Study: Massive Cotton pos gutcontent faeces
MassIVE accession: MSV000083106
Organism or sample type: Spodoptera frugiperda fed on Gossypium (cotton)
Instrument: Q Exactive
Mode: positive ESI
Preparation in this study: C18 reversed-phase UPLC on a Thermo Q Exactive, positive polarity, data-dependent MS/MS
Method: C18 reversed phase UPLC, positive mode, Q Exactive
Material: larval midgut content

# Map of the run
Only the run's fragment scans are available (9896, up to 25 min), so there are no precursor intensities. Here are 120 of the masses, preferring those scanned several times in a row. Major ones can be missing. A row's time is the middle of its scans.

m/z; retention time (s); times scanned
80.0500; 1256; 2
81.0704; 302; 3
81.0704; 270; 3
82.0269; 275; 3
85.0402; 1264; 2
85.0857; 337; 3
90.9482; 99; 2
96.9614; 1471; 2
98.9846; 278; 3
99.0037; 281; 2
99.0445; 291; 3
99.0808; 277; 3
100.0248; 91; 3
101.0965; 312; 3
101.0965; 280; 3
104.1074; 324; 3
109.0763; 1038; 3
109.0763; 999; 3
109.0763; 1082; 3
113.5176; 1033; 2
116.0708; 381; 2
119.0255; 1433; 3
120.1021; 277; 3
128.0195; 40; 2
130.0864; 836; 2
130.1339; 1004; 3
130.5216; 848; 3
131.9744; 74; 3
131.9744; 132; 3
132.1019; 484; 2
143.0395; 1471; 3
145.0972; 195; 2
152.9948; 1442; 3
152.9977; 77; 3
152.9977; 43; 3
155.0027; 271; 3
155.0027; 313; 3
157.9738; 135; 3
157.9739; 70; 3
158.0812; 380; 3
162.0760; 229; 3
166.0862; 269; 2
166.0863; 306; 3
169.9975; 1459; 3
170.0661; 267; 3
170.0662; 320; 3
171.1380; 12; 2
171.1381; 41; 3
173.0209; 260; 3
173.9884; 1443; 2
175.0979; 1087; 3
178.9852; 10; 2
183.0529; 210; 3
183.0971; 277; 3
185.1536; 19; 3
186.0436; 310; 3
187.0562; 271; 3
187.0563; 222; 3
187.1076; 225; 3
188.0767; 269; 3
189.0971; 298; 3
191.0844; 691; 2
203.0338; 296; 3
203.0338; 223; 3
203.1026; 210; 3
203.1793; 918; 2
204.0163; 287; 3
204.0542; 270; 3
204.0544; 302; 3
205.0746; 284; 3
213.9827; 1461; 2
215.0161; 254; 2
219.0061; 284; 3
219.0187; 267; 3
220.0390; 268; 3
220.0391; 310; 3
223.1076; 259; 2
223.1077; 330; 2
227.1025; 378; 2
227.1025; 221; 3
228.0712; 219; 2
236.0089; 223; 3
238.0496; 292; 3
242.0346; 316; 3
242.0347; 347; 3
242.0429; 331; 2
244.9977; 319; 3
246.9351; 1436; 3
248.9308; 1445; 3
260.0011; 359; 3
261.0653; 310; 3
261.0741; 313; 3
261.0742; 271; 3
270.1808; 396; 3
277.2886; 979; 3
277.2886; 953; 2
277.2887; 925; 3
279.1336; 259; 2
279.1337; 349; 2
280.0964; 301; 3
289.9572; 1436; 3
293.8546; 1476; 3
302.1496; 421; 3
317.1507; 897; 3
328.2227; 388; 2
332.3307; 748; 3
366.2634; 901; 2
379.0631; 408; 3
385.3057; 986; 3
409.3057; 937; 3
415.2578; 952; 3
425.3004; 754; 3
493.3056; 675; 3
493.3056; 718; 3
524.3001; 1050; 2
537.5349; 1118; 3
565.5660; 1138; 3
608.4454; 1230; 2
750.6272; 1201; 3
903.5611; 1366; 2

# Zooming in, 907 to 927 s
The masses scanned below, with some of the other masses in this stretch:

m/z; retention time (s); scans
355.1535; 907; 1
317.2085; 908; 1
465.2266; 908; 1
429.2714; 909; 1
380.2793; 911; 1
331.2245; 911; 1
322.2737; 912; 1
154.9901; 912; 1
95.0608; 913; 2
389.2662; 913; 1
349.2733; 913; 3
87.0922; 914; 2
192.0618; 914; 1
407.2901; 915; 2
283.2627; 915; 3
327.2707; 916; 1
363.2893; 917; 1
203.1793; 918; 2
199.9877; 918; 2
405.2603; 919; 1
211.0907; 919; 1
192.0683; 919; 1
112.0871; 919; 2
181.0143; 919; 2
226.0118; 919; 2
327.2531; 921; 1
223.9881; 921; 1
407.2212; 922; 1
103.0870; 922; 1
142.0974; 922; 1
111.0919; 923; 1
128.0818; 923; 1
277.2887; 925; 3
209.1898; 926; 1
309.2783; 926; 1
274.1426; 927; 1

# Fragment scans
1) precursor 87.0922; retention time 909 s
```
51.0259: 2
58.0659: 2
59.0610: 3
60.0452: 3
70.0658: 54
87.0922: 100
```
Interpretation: Neutral losses: NH3 to 70.0658. Low-mass fragments fit 70.0658 C4H8N+, 59.0610 C2H7N2+.

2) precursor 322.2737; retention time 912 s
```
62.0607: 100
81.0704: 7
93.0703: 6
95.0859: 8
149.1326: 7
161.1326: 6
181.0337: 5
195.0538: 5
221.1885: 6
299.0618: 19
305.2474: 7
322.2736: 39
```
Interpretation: Fragments are those of a N-acylethanolamine. Mass fits NAE 18:3, C20H35NO2, as [M+H]+.
Peak formulas, by exact mass:
  m/z 62.0607 C2H8NO+
  m/z 81.0704 C6H9+
  m/z 93.0703 C7H9+
  m/z 95.0859 C7H11+
  m/z 149.1326 C11H17+
  m/z 161.1326 C12H17+
  m/z 305.2474 C20H33O2+ loss of NH3
  m/z 322.2736 C20H36NO2+ precursor

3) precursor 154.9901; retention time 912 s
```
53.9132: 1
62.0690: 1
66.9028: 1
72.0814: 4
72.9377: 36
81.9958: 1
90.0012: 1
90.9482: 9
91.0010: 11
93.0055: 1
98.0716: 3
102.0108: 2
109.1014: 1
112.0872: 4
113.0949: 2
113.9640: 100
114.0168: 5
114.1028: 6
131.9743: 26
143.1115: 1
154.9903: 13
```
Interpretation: Likely inorganic or metal-containing ion. (p = 0.80)

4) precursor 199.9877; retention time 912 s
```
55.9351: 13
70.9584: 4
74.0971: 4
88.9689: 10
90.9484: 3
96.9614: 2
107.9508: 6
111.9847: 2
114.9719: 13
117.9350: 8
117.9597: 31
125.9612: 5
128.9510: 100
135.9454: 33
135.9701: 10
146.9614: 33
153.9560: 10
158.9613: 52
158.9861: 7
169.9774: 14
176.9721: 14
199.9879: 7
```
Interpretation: Likely inorganic or metal-containing ion. (p = 0.80)

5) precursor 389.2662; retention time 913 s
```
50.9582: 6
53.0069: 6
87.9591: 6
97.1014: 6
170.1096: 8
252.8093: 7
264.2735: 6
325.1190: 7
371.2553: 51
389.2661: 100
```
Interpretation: Ion C22H38NaO4+, likely [M+Na]+ of C22H38O4; structure open. This ion alone may not settle the call. (p = 0.89).
Peak formulas, by exact mass:
  m/z 97.1014 C7H13+
  m/z 170.1096 C13H14+•
  m/z 371.2553 C22H36NaO3+ loss of H2O
  m/z 389.2661 C22H38NaO4+ precursor

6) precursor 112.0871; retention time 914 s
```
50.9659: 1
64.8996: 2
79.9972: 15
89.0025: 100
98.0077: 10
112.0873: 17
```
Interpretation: Ion formula C5H10N3+; adduct and structure open. A better scan would help confirm this. Much of the strong signal is not assigned to this ion.

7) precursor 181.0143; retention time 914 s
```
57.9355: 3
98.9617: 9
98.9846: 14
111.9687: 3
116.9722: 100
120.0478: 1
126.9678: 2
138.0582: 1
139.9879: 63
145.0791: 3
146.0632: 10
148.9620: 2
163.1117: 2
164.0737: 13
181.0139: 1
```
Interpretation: Likely inorganic or metal-containing ion. (p = 0.80)

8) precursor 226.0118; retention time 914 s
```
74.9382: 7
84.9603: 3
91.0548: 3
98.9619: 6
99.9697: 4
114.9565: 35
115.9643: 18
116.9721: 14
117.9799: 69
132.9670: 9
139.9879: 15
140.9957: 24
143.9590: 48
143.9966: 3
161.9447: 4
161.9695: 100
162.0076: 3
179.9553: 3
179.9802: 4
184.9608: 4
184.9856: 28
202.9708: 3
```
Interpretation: Likely inorganic or metal-containing ion. (p = 0.80)

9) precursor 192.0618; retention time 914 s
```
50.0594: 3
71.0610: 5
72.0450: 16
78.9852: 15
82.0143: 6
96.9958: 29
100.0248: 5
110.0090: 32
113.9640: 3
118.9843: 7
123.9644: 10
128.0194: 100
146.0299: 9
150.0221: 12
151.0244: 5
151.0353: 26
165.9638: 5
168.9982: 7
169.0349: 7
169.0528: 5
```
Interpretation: Low-mass fragments fit 72.0450 C3H6NO+.

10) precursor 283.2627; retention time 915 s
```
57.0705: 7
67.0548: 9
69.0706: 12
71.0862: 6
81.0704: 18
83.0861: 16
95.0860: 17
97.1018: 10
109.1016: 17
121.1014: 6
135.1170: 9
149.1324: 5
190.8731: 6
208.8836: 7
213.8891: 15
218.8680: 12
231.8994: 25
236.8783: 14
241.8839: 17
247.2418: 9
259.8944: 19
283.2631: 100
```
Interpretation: Ion C18H35O2+, likely [M+H]+ of C18H34O2; structure open. (p = 0.71).
Peak formulas, by exact mass:
  m/z 57.0705 C4H9+
  m/z 67.0548 C5H7+
  m/z 69.0706 C5H9+
  m/z 71.0862 C5H11+
  m/z 81.0704 C6H9+
  m/z 83.0861 C6H11+
  m/z 95.0860 C7H11+
  m/z 97.1018 C7H13+
  m/z 109.1016 C8H13+
  m/z 121.1014 C9H13+
  m/z 135.1170 C10H15+
  m/z 149.1324 C11H17+
  m/z 247.2418 C18H31+ loss of 2 H2O
  m/z 283.2631 C18H35O2+ precursor

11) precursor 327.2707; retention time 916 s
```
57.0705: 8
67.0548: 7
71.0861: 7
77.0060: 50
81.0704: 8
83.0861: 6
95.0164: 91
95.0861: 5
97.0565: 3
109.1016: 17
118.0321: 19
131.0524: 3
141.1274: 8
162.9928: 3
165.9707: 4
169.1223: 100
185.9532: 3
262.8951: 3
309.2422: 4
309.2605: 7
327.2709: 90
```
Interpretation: Low-mass fragments fit 141.1274 C9H17O+, 109.1016 C8H13+, 95.0861 C7H11+, 83.0861 C6H11+, 81.0704 C6H9+, 71.0861 C5H11+, 67.0548 C5H7+, 57.0705 C4H9+.

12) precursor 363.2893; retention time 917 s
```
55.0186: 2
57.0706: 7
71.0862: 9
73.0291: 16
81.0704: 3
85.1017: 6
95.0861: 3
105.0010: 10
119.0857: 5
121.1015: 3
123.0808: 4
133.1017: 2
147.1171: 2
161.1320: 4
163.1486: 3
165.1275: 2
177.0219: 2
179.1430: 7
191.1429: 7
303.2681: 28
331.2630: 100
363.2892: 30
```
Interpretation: Ion C23H39O3+, likely [M+H]+ of C23H38O3; structure open. (p = 0.85).
Peak formulas, by exact mass:
  m/z 57.0706 C4H9+
  m/z 71.0862 C5H11+
  m/z 73.0291 C3H5O2+
  m/z 85.1017 C6H13+
  m/z 119.0857 C9H11+
  m/z 161.1320 C12H17+
  m/z 179.1430 C12H19O+
  m/z 191.1429 C13H19O+
  m/z 303.2681 C21H35O+ loss of C2H4O2
  m/z 331.2630 C22H35O2+ loss of CH4O
  m/z 363.2892 C23H39O3+ precursor

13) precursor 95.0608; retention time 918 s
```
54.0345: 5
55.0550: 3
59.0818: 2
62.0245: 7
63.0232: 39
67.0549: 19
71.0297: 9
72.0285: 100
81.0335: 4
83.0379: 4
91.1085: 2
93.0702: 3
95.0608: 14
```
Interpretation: Ion formula C5H7N2+; adduct and structure open. A better scan would help confirm this.

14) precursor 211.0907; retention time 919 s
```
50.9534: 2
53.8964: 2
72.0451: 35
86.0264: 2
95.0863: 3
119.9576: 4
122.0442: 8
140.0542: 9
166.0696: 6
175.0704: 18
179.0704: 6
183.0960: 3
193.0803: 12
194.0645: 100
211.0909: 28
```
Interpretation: Tentative formulas, best first: C10H15N2OS+, score 0.54. Under C10H15N2OS+: peaks explained: 194.0645 C10H12NOS+, 193.0803 C10H13N2S+, 166.0696 C9H12NS+, 140.0542 C7H10NS+, 72.0451 C3H6NO+. Neutral losses: NH3 to 194.0645, H2O to 193.0803.

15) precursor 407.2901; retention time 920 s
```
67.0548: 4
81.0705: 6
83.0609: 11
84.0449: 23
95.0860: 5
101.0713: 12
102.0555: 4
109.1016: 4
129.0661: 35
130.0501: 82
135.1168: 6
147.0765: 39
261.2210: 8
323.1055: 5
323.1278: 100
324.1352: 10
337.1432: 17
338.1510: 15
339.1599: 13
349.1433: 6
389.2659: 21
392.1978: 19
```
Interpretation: Ion C23H39N2O4+, likely [M+H]+ of C23H38N2O4; structure open. (p = 0.91).
Peak formulas, by exact mass:
  m/z 81.0705 C6H9+
  m/z 83.0609 C4H7N2+
  m/z 84.0449 C4H6NO+
  m/z 95.0860 C7H11+
  m/z 101.0713 C4H9N2O+
  m/z 102.0555 C4H8NO2+
  m/z 129.0661 C5H9N2O2+
  m/z 130.0501 C5H8NO3+
  m/z 135.1168 C10H15+
  m/z 147.0765 C5H11N2O3+
  m/z 261.2210 C18H29O+

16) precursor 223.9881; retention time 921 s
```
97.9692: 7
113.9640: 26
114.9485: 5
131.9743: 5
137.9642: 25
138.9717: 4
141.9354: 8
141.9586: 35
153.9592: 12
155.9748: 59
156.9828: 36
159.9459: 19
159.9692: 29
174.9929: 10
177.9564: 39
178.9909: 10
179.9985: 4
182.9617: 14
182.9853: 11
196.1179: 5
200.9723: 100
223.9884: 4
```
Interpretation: Likely inorganic or metal-containing ion. (p = 0.80)

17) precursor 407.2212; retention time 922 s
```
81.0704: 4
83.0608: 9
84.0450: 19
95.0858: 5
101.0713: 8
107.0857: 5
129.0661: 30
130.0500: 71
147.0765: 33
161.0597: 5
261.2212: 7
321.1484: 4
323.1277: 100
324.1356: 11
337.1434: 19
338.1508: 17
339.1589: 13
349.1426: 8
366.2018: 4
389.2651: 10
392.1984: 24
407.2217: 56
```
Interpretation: Tentative formulas, best first: C18H35N2O6S+, score 0.71. The first would be C18H34N2O6S as [M+H]+. Under C18H35N2O6S+: assigned ions: 349.1426 C14H25N2O6S+, 339.1589 C13H27N2O6S+, 337.1434 C13H25N2O6S+, 323.1277 C12H23N2O6S+, 161.0597 C10H9O2+, 147.0765 C5H11N2O3+, 130.0500 C5H8NO3+, 129.0661 C5H9N2O2+, 107.0857 C8H11+, 101.0713 C4H9N2O+, 95.0858 C7H11+, 84.0450 C4H6NO+, 83.0608 C4H7N2+. Neutral losses: C5H8 to 339.1589.

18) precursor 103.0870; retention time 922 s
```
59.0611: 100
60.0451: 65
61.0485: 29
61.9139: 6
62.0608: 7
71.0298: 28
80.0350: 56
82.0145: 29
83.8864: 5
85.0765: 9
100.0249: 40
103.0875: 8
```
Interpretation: Ion C4H11N2O+, likely [M+H]+ of C4H10N2O; structure open. Much of the strong signal is not assigned to this ion.

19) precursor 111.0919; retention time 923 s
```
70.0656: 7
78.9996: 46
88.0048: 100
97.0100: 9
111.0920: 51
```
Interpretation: Tentative composition C6H11N2+. This spectrum alone may not be enough to confirm it. Much of the strong signal is not assigned to this ion.

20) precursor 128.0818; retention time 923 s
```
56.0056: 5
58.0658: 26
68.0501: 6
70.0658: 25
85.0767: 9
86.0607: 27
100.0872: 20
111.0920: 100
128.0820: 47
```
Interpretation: Tentative composition C5H10N3O+.

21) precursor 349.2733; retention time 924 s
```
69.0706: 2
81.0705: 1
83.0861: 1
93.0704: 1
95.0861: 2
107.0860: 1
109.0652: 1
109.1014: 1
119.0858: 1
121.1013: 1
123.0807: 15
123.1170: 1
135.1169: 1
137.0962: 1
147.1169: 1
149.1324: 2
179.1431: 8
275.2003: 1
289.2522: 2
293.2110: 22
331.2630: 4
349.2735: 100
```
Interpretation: Ion formula C22H37O3+; adduct and structure open. (p = 0.99).
Peak formulas, by exact mass:
  m/z 69.0706 C5H9+
  m/z 81.0705 C6H9+
  m/z 83.0861 C6H11+
  m/z 93.0704 C7H9+
  m/z 95.0861 C7H11+
  m/z 107.0860 C8H11+
  m/z 109.0652 C7H9O+
  m/z 109.1014 C8H13+
  m/z 119.0858 C9H11+
  m/z 121.1013 C9H13+
  m/z 123.0807 C8H11O+
  m/z 123.1170 C9H15+
  m/z 135.1169 C10H15+
  m/z 137.0962 C9H13O+
  m/z 147.1169 C11H15+
  m/z 149.1324 C11H17+
  m/z 179.1431 C12H19O+
  m/z 275.2003 C18H27O2+ loss of C4H10O
  m/z 289.2522 C20H33O+ loss of C2H4O2
  m/z 293.2110 C18H29O3+ loss of C4H8
  m/z 331.2630 C22H35O2+ loss of H2O
  m/z 349.2735 C22H37O3+ precursor

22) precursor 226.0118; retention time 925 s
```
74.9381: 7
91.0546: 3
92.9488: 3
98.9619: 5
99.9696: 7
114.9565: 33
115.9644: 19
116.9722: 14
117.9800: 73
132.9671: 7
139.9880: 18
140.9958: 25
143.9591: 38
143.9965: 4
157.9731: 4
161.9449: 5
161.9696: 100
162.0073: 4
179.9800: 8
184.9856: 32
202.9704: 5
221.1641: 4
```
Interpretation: Likely inorganic or metal-containing ion. (p = 0.80)

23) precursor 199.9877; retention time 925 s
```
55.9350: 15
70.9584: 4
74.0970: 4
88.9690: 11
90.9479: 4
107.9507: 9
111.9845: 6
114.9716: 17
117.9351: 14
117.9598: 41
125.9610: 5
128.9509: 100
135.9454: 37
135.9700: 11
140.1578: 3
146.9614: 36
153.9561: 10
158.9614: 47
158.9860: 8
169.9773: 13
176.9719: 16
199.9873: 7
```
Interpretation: Likely inorganic or metal-containing ion. (p = 0.80)

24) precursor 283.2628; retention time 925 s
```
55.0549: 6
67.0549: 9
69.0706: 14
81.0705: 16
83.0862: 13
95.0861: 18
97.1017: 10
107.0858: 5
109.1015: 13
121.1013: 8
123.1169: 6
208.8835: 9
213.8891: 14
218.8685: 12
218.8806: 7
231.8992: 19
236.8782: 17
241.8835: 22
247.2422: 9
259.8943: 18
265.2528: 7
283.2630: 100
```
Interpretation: Ion C18H35O2+, likely [M+H]+ of C18H34O2; structure open. (p = 0.72).
Peak formulas, by exact mass:
  m/z 55.0549 C4H7+
  m/z 67.0549 C5H7+
  m/z 69.0706 C5H9+
  m/z 81.0705 C6H9+
  m/z 83.0862 C6H11+
  m/z 95.0861 C7H11+
  m/z 97.1017 C7H13+
  m/z 107.0858 C8H11+
  m/z 109.1015 C8H13+
  m/z 121.1013 C9H13+
  m/z 123.1169 C9H15+
  m/z 247.2422 C18H31+ loss of 2 H2O
  m/z 265.2528 C18H33O+ loss of H2O
  m/z 283.2630 C18H35O2+ precursor

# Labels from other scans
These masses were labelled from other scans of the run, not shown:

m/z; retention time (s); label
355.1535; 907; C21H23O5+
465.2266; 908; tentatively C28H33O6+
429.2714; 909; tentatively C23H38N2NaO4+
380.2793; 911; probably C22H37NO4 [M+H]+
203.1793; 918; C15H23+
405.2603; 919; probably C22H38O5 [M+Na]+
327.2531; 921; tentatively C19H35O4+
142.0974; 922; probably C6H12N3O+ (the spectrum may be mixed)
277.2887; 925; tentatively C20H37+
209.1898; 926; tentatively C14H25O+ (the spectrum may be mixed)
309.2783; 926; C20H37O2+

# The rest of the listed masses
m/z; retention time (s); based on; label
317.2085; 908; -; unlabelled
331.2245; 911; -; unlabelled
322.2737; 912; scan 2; NAE 18:3, C20H35NO2 [M+H]+
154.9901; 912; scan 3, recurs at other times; probably an inorganic or metal-containing ion (perhaps background, or a peak's tail)
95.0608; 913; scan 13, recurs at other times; probably C5H7N2+ (perhaps background, or a peak's tail)
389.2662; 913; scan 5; probably C22H38O4 [M+Na]+
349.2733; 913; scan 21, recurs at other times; C22H37O3+ (perhaps background, or a peak's tail)
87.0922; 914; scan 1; unlabelled
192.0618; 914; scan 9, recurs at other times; unlabelled (perhaps background, or a peak's tail)
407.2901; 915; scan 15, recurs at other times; probably C23H38N2O4 [M+H]+ (perhaps background, or a peak's tail)
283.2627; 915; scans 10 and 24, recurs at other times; probably C18H34O2 [M+H]+ (perhaps background, or a peak's tail)
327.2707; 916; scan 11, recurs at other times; unlabelled (perhaps background, or a peak's tail)
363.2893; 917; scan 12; probably C23H38O3 [M+H]+
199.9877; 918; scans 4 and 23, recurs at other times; probably an inorganic or metal-containing ion (perhaps background, or a peak's tail)
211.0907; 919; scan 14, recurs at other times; unlabelled (perhaps background, or a peak's tail)
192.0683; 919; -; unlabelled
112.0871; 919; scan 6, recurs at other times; probably C5H10N3+ (the spectrum may be mixed) (perhaps background, or a peak's tail)
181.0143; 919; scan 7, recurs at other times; probably an inorganic or metal-containing ion (perhaps background, or a peak's tail)
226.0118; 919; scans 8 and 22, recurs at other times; probably an inorganic or metal-containing ion (perhaps background, or a peak's tail)
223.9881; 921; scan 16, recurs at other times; probably an inorganic or metal-containing ion (perhaps background, or a peak's tail)
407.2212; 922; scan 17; unlabelled
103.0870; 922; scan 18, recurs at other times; probably C4H10N2O [M+H]+ (the spectrum may be mixed) (perhaps background, or a peak's tail)
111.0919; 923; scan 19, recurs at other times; tentatively C6H11N2+ (the spectrum may be mixed) (perhaps background, or a peak's tail)
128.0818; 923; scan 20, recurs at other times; tentatively C5H10N3O+ (perhaps background, or a peak's tail)
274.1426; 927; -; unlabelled